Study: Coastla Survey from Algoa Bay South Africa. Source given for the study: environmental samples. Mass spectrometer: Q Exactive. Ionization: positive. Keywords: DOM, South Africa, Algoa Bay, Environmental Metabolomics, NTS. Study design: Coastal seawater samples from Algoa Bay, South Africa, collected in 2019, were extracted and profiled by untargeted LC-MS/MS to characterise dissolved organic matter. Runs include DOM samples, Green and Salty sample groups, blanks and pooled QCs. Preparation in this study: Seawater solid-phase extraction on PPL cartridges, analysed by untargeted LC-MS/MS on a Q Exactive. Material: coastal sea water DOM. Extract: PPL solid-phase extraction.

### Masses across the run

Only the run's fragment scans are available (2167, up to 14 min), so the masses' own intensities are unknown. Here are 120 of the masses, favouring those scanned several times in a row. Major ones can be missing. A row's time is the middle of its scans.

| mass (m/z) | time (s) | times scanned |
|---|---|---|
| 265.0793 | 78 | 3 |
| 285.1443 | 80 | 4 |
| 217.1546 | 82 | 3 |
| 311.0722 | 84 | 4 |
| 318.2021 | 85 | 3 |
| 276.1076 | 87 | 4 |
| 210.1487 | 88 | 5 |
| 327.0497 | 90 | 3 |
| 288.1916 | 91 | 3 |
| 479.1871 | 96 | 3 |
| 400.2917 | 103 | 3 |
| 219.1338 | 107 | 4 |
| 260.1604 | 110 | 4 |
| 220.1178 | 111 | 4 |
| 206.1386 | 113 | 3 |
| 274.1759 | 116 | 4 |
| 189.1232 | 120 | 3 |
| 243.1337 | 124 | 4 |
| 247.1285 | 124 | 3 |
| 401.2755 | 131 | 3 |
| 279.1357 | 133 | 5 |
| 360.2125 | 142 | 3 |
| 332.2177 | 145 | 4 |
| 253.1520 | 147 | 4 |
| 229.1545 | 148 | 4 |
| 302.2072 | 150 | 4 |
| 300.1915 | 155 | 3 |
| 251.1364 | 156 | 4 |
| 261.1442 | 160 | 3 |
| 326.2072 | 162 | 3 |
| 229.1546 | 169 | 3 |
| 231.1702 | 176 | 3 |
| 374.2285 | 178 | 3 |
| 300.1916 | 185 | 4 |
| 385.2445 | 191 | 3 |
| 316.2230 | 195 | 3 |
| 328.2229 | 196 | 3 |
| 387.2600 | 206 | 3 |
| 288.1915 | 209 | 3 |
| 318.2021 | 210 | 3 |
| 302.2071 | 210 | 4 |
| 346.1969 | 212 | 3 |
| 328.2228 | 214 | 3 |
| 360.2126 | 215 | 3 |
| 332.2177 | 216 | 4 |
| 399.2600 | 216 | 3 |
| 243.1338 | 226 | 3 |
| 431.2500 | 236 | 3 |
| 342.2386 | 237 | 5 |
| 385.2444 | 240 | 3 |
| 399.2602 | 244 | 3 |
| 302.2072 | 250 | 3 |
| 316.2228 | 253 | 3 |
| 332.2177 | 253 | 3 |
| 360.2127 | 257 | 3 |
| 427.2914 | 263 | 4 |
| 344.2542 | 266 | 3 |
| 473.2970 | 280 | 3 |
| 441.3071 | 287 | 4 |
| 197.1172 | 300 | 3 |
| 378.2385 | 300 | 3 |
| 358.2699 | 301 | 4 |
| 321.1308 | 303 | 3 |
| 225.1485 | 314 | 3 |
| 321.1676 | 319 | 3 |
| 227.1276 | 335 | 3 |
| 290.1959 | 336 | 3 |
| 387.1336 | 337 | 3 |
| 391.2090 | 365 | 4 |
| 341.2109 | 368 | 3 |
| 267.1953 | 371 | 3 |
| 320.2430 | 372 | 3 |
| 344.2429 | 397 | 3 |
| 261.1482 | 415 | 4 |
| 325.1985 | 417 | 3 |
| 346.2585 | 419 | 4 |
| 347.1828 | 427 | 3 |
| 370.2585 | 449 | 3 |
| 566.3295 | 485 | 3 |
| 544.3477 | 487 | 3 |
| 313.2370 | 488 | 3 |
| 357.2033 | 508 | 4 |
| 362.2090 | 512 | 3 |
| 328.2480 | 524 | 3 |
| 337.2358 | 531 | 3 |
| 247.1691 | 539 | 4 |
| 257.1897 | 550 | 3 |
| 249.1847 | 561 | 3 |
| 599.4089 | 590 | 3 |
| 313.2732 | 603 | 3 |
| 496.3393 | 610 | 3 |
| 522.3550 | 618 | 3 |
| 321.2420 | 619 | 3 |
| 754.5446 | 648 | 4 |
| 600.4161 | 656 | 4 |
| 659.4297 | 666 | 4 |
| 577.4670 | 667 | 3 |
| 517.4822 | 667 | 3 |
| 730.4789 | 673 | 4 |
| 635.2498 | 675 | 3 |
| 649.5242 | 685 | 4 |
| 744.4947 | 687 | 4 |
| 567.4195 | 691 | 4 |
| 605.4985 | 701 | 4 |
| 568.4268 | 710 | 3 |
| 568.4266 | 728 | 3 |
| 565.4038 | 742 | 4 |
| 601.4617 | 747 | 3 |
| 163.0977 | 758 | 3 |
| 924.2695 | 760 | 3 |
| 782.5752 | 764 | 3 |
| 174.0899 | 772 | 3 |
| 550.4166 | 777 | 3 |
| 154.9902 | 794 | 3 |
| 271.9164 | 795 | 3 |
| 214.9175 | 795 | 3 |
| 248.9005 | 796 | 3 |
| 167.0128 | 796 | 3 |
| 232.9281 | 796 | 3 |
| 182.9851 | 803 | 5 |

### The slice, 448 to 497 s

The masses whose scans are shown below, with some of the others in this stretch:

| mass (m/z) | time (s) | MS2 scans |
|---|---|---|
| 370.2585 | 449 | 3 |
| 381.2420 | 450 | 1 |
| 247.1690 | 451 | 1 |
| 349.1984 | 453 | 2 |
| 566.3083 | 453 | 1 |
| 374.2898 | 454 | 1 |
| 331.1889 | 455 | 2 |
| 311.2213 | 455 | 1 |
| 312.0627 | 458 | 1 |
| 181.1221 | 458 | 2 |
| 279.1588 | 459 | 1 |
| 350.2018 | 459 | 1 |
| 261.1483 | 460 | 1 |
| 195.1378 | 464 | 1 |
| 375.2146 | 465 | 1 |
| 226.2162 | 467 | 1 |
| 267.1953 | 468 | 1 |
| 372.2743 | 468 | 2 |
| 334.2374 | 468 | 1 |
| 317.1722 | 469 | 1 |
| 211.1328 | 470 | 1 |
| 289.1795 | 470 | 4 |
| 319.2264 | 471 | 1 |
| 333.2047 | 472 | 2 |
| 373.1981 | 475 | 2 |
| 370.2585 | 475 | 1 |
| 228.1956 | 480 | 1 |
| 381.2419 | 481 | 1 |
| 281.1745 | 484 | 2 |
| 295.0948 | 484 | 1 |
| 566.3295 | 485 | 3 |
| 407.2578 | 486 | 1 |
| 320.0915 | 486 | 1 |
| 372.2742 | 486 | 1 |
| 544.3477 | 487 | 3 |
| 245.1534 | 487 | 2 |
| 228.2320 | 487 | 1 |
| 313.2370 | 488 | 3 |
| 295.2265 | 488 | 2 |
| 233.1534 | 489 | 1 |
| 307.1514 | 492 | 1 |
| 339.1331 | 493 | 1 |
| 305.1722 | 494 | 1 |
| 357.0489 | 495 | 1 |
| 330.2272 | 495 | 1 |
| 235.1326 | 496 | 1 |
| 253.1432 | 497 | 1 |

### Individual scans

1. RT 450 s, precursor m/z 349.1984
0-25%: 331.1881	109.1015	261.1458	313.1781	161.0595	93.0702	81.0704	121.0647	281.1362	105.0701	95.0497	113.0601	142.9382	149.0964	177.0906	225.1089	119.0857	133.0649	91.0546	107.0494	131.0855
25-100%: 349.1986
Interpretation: Best ion formula, uncertain: C18H30NaO5+. Confidence 0.72.
Peak formulas, by exact mass:
81.0704 C6H9+
91.0546 C7H7+
93.0702 C7H9+
95.0497 C6H7O+
105.0701 C8H9+
107.0494 C7H7O+
109.1015 C8H13+
113.0601 C6H9O2+
119.0857 C9H11+
121.0647 C8H9O+
131.0855 C10H11+
133.0649 C9H9O+
149.0964 C10H13O+
161.0595 C10H9O2+
177.0906 C11H13O2+
261.1458 C14H22NaO3+
281.1362 C13H22NaO5+
331.1881 C18H28NaO4+
349.1986 precursor

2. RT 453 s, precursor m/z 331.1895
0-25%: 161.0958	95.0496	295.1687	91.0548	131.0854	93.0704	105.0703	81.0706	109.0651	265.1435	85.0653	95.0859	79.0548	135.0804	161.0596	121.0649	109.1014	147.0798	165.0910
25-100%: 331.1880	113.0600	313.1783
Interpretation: Mass differences fit 2 H2O to 295.1687. By mass alone: 161.0958 C11H13O+, 135.0804 C9H11O+, 131.0854 C10H11+, 121.0649 C8H9O+, 113.0600 C6H9O2+, 109.1014 C8H13+, 109.0651 C7H9O+, 105.0703 C8H9+, 95.0859 C7H11+, 95.0496 C6H7O+, 93.0704 C7H9+, 91.0548 C7H7+, 85.0653 C5H9O+, 79.0548 C6H7+. Formula: undetermined. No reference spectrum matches.

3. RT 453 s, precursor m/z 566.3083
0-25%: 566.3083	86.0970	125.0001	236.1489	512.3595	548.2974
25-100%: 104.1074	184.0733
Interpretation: Best ion formula, uncertain: C26H49NO10P+. Confidence 0.63.
Peak formulas, by exact mass:
86.0970 C5H12N+
104.1074 C5H14NO+
125.0001 C2H6O4P+
184.0733 C5H15NO4P+
236.1489 C10H22NO5+
548.2974 C26H47NO9P+
566.3083 precursor

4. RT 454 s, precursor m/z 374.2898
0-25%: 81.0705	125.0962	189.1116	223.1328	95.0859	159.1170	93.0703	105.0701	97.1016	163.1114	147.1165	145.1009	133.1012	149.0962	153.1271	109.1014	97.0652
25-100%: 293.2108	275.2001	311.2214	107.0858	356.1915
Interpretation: Best ion formula, uncertain: C20H40NO5+. Confidence 0.76.
Peak formulas, by exact mass:
81.0705 C6H9+
93.0703 C7H9+
95.0859 C7H11+
97.0652 C6H9O+
97.1016 C7H13+
105.0701 C8H9+
107.0858 C8H11+
109.1014 C8H13+
125.0962 C8H13O+
133.1012 C10H13+
145.1009 C11H13+
147.1165 C11H15+
149.0962 C10H13O+
153.1271 C10H17O+
159.1170 C12H15+
163.1114 C11H15O+
189.1116 C9H17O4+
275.2001 C18H27O2+
293.2108 C18H29O3+
311.2214 C18H31O4+
Ranked candidates for C20H36O5 [M+NH4]+:
PGF1alpha (LMFA03010137), CCCCCC(O)C=CC1C(O)CC(O)C1CCCCCCC(=O)O (7%)
10-decanoyloxy-10-oxodecanoic acid, CCCCCCCCCC(=O)OC(=O)CCCCCCCCC(=O)O (3%)
other (90%)

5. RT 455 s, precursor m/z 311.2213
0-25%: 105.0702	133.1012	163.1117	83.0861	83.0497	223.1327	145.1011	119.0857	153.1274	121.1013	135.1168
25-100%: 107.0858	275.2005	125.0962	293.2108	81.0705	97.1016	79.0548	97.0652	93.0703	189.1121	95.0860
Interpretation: The ion is C18H31O4+. Confidence 1.00. Likely class: Fatty Acyls.
Peak formulas, by exact mass:
79.0548 C6H7+
81.0705 C6H9+
83.0497 C5H7O+
83.0861 C6H11+
93.0703 C7H9+
95.0860 C7H11+
97.0652 C6H9O+
97.1016 C7H13+
105.0702 C8H9+
107.0858 C8H11+
119.0857 C9H11+
125.0962 C8H13O+
133.1012 C10H13+
135.1168 C10H15+
145.1011 C11H13+
153.1274 C10H17O+
163.1117 C11H15O+
189.1121 C9H17O4+
223.1327 C13H19O3+
275.2005 C18H27O2+
293.2108 C18H29O3+

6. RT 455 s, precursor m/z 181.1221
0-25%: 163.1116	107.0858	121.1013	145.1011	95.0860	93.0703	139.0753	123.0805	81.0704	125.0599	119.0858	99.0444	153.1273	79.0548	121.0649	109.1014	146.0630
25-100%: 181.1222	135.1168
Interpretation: C11H16O2, seen as [M+H]+. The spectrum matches Dihydroactinidiolide, O=C1C=C2C(C)(C)CCCC2(C)O1 (MSI level 2).
Peak formulas, by exact mass:
79.0548 C6H7+
81.0704 C6H9+
93.0703 C7H9+
95.0860 C7H11+
107.0858 C8H11+
109.1014 C8H13+
119.0858 C9H11+
121.0649 C8H9O+
123.0805 C8H11O+
125.0599 C7H9O2+
135.1168 C10H15+
139.0753 C8H11O2+
145.1011 C11H13+
153.1273 C10H17O+
163.1116 C11H15O+
181.1222 precursor

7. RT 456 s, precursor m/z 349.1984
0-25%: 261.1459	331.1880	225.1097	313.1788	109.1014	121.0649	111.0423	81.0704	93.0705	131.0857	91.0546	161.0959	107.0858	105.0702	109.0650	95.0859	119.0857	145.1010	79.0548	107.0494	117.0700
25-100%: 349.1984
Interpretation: Best ion formula, uncertain: C18H30NaO5+. Confidence 0.82.
Peak formulas, by exact mass:
79.0548 C6H7+
81.0704 C6H9+
91.0546 C7H7+
93.0705 C7H9+
95.0859 C7H11+
105.0702 C8H9+
107.0494 C7H7O+
107.0858 C8H11+
109.0650 C7H9O+
109.1014 C8H13+
111.0423 C4H8NaO2+
117.0700 C9H9+
119.0857 C9H11+
121.0649 C8H9O+
131.0857 C10H11+
145.1010 C11H13+
161.0959 C11H13O+
225.1097 C10H18NaO4+
261.1459 C14H22NaO3+
331.1880 C18H28NaO4+
349.1984 precursor

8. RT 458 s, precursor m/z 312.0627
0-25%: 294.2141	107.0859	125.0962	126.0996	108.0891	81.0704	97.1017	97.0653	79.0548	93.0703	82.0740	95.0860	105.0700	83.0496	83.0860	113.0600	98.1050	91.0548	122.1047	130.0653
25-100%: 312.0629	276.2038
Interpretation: By mass alone: 130.0653 C9H8N+, 125.0962 C8H13O+, 113.0600 C6H9O2+, 107.0859 C8H11+, 105.0700 C8H9+, 97.1017 C7H13+, 97.0653 C6H9O+, 95.0860 C7H11+, 93.0703 C7H9+, 91.0548 C7H7+, 83.0860 C6H11+, 83.0496 C5H7O+, 81.0704 C6H9+, 79.0548 C6H7+. Formula: undetermined. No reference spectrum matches.

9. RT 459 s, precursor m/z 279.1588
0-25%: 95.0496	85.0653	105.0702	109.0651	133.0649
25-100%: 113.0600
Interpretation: The ion is C16H23O4+. Confidence 1.00.
Peak formulas, by exact mass:
85.0653 C5H9O+
95.0496 C6H7O+
105.0702 C8H9+
109.0651 C7H9O+
113.0600 C6H9O2+
133.0649 C9H9O+

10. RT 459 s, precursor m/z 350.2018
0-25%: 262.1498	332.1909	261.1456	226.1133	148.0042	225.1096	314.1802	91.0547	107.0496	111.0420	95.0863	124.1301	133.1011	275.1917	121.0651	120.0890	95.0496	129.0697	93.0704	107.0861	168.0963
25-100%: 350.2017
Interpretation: Best ion formula, uncertain: C18H30NaO5+. The selected precursor is its M+1 isotope peak.

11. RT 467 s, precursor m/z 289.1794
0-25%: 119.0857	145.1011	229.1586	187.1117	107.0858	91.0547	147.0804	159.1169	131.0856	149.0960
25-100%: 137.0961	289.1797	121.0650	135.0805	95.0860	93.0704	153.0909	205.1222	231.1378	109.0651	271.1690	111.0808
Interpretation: The ion is C18H25O3+. Confidence 1.00.
Peak formulas, by exact mass:
91.0547 C7H7+
93.0704 C7H9+
95.0860 C7H11+
107.0858 C8H11+
109.0651 C7H9O+
111.0808 C7H11O+
119.0857 C9H11+
121.0650 C8H9O+
131.0856 C10H11+
135.0805 C9H11O+
137.0961 C9H13O+
145.1011 C11H13+
147.0804 C10H11O+
149.0960 C10H13O+
153.0909 C9H13O2+
159.1169 C12H15+
187.1117 C13H15O+
205.1222 C13H17O2+
229.1586 C16H21O+
231.1378 C15H19O2+
271.1690 C18H23O2+
289.1797 precursor

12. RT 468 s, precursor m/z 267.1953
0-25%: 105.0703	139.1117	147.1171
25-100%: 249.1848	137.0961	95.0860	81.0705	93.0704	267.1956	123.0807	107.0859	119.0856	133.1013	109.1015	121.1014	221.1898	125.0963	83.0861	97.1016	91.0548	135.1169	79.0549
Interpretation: Mass differences fit H2O to 249.1848, CH2O2 to 221.1898. By mass alone: 147.1171 C11H15+, 139.1117 C9H15O+, 137.0961 C9H13O+, 135.1169 C10H15+, 133.1013 C10H13+, 125.0963 C8H13O+, 123.0807 C8H11O+, 119.0856 C9H11+, 109.1015 C8H13+, 107.0859 C8H11+, 105.0703 C8H9+, 97.1016 C7H13+, 95.0860 C7H11+, 93.0704 C7H9+, 91.0548 C7H7+, 83.0861 C6H11+. Formula: undetermined. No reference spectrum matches.

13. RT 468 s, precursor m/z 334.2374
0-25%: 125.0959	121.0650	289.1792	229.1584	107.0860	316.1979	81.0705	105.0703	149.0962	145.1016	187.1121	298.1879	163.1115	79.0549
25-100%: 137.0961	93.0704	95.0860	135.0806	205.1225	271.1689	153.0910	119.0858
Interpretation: Likely formula C20H28O3 ([M+NH4]+, ion C20H32NO3+). Confidence 0.83.
Peak formulas, by exact mass:
79.0549 C6H7+
81.0705 C6H9+
93.0704 C7H9+
95.0860 C7H11+
105.0703 C8H9+
107.0860 C8H11+
119.0858 C9H11+
121.0650 C8H9O+
125.0959 C8H13O+
135.0806 C9H11O+
137.0961 C9H13O+
145.1016 C11H13+
149.0962 C10H13O+
153.0910 C9H13O2+
163.1115 C11H15O+
187.1121 C13H15O+
205.1225 C13H17O2+
229.1584 C16H21O+
271.1689 C18H23O2+
289.1792 C18H25O3+

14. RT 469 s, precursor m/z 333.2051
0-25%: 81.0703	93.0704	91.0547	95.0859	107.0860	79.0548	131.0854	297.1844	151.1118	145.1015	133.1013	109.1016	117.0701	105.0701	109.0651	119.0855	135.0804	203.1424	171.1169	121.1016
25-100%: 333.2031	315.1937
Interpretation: Mass differences fit 2 H2O to 297.1844. By mass alone: 171.1169 C13H15+, 151.1118 C10H15O+, 145.1015 C11H13+, 135.0804 C9H11O+, 133.1013 C10H13+, 131.0854 C10H11+, 119.0855 C9H11+, 117.0701 C9H9+, 109.1016 C8H13+, 109.0651 C7H9O+, 107.0860 C8H11+, 105.0701 C8H9+, 95.0859 C7H11+, 93.0704 C7H9+, 91.0547 C7H7+, 81.0703 C6H9+, 79.0548 C6H7+. Formula: undetermined. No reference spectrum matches.

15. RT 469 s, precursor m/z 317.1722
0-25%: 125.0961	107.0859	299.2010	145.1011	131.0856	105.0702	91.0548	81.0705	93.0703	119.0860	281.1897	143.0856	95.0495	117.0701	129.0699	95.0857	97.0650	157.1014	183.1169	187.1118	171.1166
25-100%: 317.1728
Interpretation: By mass alone: 145.1011 C11H13+, 131.0856 C10H11+, 125.0961 C8H13O+, 119.0860 C9H11+, 117.0701 C9H9+, 107.0859 C8H11+, 105.0702 C8H9+, 97.0650 C6H9O+, 95.0857 C7H11+, 95.0495 C6H7O+, 93.0703 C7H9+, 91.0548 C7H7+, 81.0705 C6H9+. Formula: undetermined. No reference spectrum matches.

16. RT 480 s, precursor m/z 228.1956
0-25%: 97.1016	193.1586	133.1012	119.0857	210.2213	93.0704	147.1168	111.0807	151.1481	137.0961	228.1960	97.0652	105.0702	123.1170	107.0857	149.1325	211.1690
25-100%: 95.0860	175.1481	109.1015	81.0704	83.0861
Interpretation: The ion is C13H26NO2+. Confidence 1.00. Likely class: Fatty Acyls.
Peak formulas, by exact mass:
81.0704 C6H9+
83.0861 C6H11+
93.0704 C7H9+
95.0860 C7H11+
97.0652 C6H9O+
97.1016 C7H13+
105.0702 C8H9+
107.0857 C8H11+
109.1015 C8H13+
111.0807 C7H11O+
119.0857 C9H11+
123.1170 C9H15+
133.1012 C10H13+
147.1168 C11H15+
149.1325 C11H17+
151.1481 C11H19+
175.1481 C13H19+
193.1586 C13H21O+
211.1690 C13H23O2+
228.1960 precursor

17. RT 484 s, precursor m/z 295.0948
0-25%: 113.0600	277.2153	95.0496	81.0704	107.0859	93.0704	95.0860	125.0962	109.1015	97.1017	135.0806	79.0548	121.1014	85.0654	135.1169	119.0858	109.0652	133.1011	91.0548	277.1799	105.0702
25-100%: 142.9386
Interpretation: By mass alone: 135.1169 C10H15+, 135.0806 C9H11O+, 125.0962 C8H13O+, 119.0858 C9H11+, 113.0600 C6H9O2+, 109.1015 C8H13+, 109.0652 C7H9O+, 107.0859 C8H11+, 97.1017 C7H13+, 95.0860 C7H11+, 95.0496 C6H7O+, 93.0704 C7H9+, 81.0704 C6H9+, 79.0548 C6H7+. Formula: undetermined. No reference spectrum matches.

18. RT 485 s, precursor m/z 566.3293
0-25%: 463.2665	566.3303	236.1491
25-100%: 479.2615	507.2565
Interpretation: Mass differences fit C3H9N to 507.2565. Formula candidates: C28H49NNaO9+ 0.58. Top candidate: [M+Na]+ of C28H49NO9. Under C28H49NNaO9+: peaks explained: 507.2565 C25H40NaO9+, 479.2615 C24H40NaO8+, 463.2665 C24H40NaO7+, 236.1491 C10H22NO5+. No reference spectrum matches.

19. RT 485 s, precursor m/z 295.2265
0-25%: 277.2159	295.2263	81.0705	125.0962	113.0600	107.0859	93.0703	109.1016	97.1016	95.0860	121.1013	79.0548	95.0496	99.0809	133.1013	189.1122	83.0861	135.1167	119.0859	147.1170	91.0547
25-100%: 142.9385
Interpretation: The ion is C18H31O3+. Some main peaks are unassigned, so the spectrum may be mixed.

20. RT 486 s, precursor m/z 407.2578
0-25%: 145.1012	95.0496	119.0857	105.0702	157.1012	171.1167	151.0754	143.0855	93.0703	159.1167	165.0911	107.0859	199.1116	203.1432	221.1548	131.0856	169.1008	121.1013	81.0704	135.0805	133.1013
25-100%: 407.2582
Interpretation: Best ion formula, uncertain: C27H35O3+. Confidence 0.84.
Peak formulas, by exact mass:
81.0704 C6H9+
93.0703 C7H9+
95.0496 C6H7O+
105.0702 C8H9+
107.0859 C8H11+
119.0857 C9H11+
131.0856 C10H11+
133.1013 C10H13+
135.0805 C9H11O+
143.0855 C11H11+
145.1012 C11H13+
151.0754 C9H11O2+
157.1012 C12H13+
159.1167 C12H15+
165.0911 C10H13O2+
169.1008 C13H13+
171.1167 C13H15+
199.1116 C14H15O+
203.1432 C14H19O+
221.1548 C14H21O2+
407.2582 precursor

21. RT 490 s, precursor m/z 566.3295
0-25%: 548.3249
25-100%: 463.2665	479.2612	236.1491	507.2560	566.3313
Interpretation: Mass differences fit C3H9N to 507.2560. Formula candidates: C28H49NNaO9+ 0.30. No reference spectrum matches.

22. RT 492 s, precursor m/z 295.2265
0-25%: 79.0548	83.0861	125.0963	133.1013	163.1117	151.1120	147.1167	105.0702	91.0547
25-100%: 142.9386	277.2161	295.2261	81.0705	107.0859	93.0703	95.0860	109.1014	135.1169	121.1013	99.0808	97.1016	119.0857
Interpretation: The ion is C18H31O3+. Confidence 1.00.
Peak formulas, by exact mass:
79.0548 C6H7+
81.0705 C6H9+
83.0861 C6H11+
91.0547 C7H7+
93.0703 C7H9+
95.0860 C7H11+
97.1016 C7H13+
99.0808 C6H11O+
105.0702 C8H9+
107.0859 C8H11+
109.1014 C8H13+
119.0857 C9H11+
125.0963 C8H13O+
133.1013 C10H13+
135.1169 C10H15+
147.1167 C11H15+
151.1120 C10H15O+
163.1117 C11H15O+
277.2161 C18H29O2+
295.2261 precursor

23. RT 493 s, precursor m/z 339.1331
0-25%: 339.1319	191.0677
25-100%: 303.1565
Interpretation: Likely formula C16H25ClO4 ([M+Na]+, ion C16H25ClNaO4+). Confidence 0.78.
Peak formulas, by exact mass:
191.0677 C9H12NaO3+
303.1565 C16H24NaO4+
339.1319 precursor

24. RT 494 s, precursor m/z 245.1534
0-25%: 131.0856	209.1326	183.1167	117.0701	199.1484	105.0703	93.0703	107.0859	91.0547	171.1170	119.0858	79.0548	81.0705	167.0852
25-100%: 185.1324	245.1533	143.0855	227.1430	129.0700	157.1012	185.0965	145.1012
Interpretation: The ion is C16H21O2+. Confidence 1.00.
Peak formulas, by exact mass:
79.0548 C6H7+
81.0705 C6H9+
91.0547 C7H7+
93.0703 C7H9+
105.0703 C8H9+
107.0859 C8H11+
117.0701 C9H9+
119.0858 C9H11+
129.0700 C10H9+
131.0856 C10H11+
143.0855 C11H11+
145.1012 C11H13+
157.1012 C12H13+
167.0852 C13H11+
171.1170 C13H15+
183.1167 C14H15+
185.0965 C13H13O+
185.1324 C14H17+
199.1484 C15H19+
209.1326 C16H17+
227.1430 C16H19O+
245.1533 precursor

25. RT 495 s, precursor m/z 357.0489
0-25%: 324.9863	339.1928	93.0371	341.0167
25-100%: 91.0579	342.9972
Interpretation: Formula candidates: C15H18ClN2O2S2+ 0.15. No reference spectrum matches.

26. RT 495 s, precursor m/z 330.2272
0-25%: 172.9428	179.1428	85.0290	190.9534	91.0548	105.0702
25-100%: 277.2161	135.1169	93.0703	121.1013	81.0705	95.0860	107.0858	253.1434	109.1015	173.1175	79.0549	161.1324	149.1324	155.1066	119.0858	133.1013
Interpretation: Best ion formula, uncertain: C17H32NO5+. Confidence 0.83.
Peak formulas, by exact mass:
79.0549 C6H7+
81.0705 C6H9+
85.0290 C4H5O2+
91.0548 C7H7+
93.0703 C7H9+
95.0860 C7H11+
105.0702 C8H9+
107.0858 C8H11+
109.1015 C8H13+
119.0858 C9H11+
133.1013 C10H13+
135.1169 C10H15+
149.1324 C11H17+
155.1066 C9H15O2+
161.1324 C12H17+
173.1175 C9H17O3+
179.1428 C12H19O+
253.1434 C14H21O4+

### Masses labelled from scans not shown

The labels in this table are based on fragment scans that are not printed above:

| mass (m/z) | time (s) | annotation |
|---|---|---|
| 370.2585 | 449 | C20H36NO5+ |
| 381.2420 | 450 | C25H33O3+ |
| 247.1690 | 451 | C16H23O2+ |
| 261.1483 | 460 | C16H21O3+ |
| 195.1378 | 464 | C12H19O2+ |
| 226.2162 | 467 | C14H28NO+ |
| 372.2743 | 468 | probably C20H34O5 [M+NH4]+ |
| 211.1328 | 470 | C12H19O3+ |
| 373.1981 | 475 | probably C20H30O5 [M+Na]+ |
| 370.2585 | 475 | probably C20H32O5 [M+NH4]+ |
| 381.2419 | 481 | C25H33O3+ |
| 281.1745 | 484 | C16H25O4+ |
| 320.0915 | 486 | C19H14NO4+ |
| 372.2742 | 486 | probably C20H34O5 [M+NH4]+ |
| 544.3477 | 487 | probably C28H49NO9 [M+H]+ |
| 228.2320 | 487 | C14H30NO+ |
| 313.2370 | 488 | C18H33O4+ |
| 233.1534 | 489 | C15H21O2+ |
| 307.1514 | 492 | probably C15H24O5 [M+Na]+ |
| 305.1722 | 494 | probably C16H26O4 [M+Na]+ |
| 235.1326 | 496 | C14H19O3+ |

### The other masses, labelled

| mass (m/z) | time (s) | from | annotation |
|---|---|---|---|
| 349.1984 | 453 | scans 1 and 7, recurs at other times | tentatively C18H30NaO5+ (perhaps background, or a peak's tail) |
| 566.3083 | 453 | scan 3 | tentatively C26H49NO10P+ |
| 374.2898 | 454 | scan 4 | tentatively C20H40NO5+ |
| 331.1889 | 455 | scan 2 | unassigned |
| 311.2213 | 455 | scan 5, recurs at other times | C18H31O4+ (perhaps background, or a peak's tail) |
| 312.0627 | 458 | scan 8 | unassigned |
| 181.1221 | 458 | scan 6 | putatively Dihydroactinidiolide, C11H16O2 [M+H]+ |
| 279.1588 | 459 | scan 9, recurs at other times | C16H23O4+ (perhaps background, or a peak's tail) |
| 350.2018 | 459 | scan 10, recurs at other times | perhaps an isotope peak of C18H30NaO5+ (perhaps background, or a peak's tail) |
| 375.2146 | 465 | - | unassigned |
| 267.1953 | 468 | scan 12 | unassigned |
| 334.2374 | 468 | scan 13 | probably C20H28O3 [M+NH4]+ |
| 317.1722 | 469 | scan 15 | unassigned |
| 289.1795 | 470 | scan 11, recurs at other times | C18H25O3+ (perhaps background, or a peak's tail) |
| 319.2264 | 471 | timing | probably [M+H-2H2O]+ of the molecule that gives 372.2743 (C20H34O5) |
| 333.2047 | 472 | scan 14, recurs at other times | unassigned (perhaps background, or a peak's tail) |
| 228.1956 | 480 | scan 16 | C13H26NO2+ |
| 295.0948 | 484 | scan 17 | unassigned |
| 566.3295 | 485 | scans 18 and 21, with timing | probably [M+Na]+ of the molecule that gives 544.3477 (C28H49NO9) |
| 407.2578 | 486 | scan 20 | tentatively C27H35O3+ |
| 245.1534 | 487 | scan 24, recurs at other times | C16H21O2+ (perhaps background, or a peak's tail) |
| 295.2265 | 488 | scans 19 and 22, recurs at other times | probably C18H31O3+ (the spectrum may be mixed) (perhaps background, or a peak's tail) |
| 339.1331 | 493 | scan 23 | probably C16H25ClO4 [M+Na]+ |
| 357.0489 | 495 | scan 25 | unassigned |
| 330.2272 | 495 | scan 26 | tentatively C17H32NO5+ |
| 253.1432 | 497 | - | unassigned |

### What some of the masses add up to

- At 468 s, 2 masses probably come from one molecule, C20H34O5: 372.2743 [M+NH4]+ and 319.2264 [M+H-2H2O]+.
- At 487 s, 2 masses probably come from one molecule, C28H49NO9: 544.3477 [M+H]+ and 566.3295 [M+Na]+.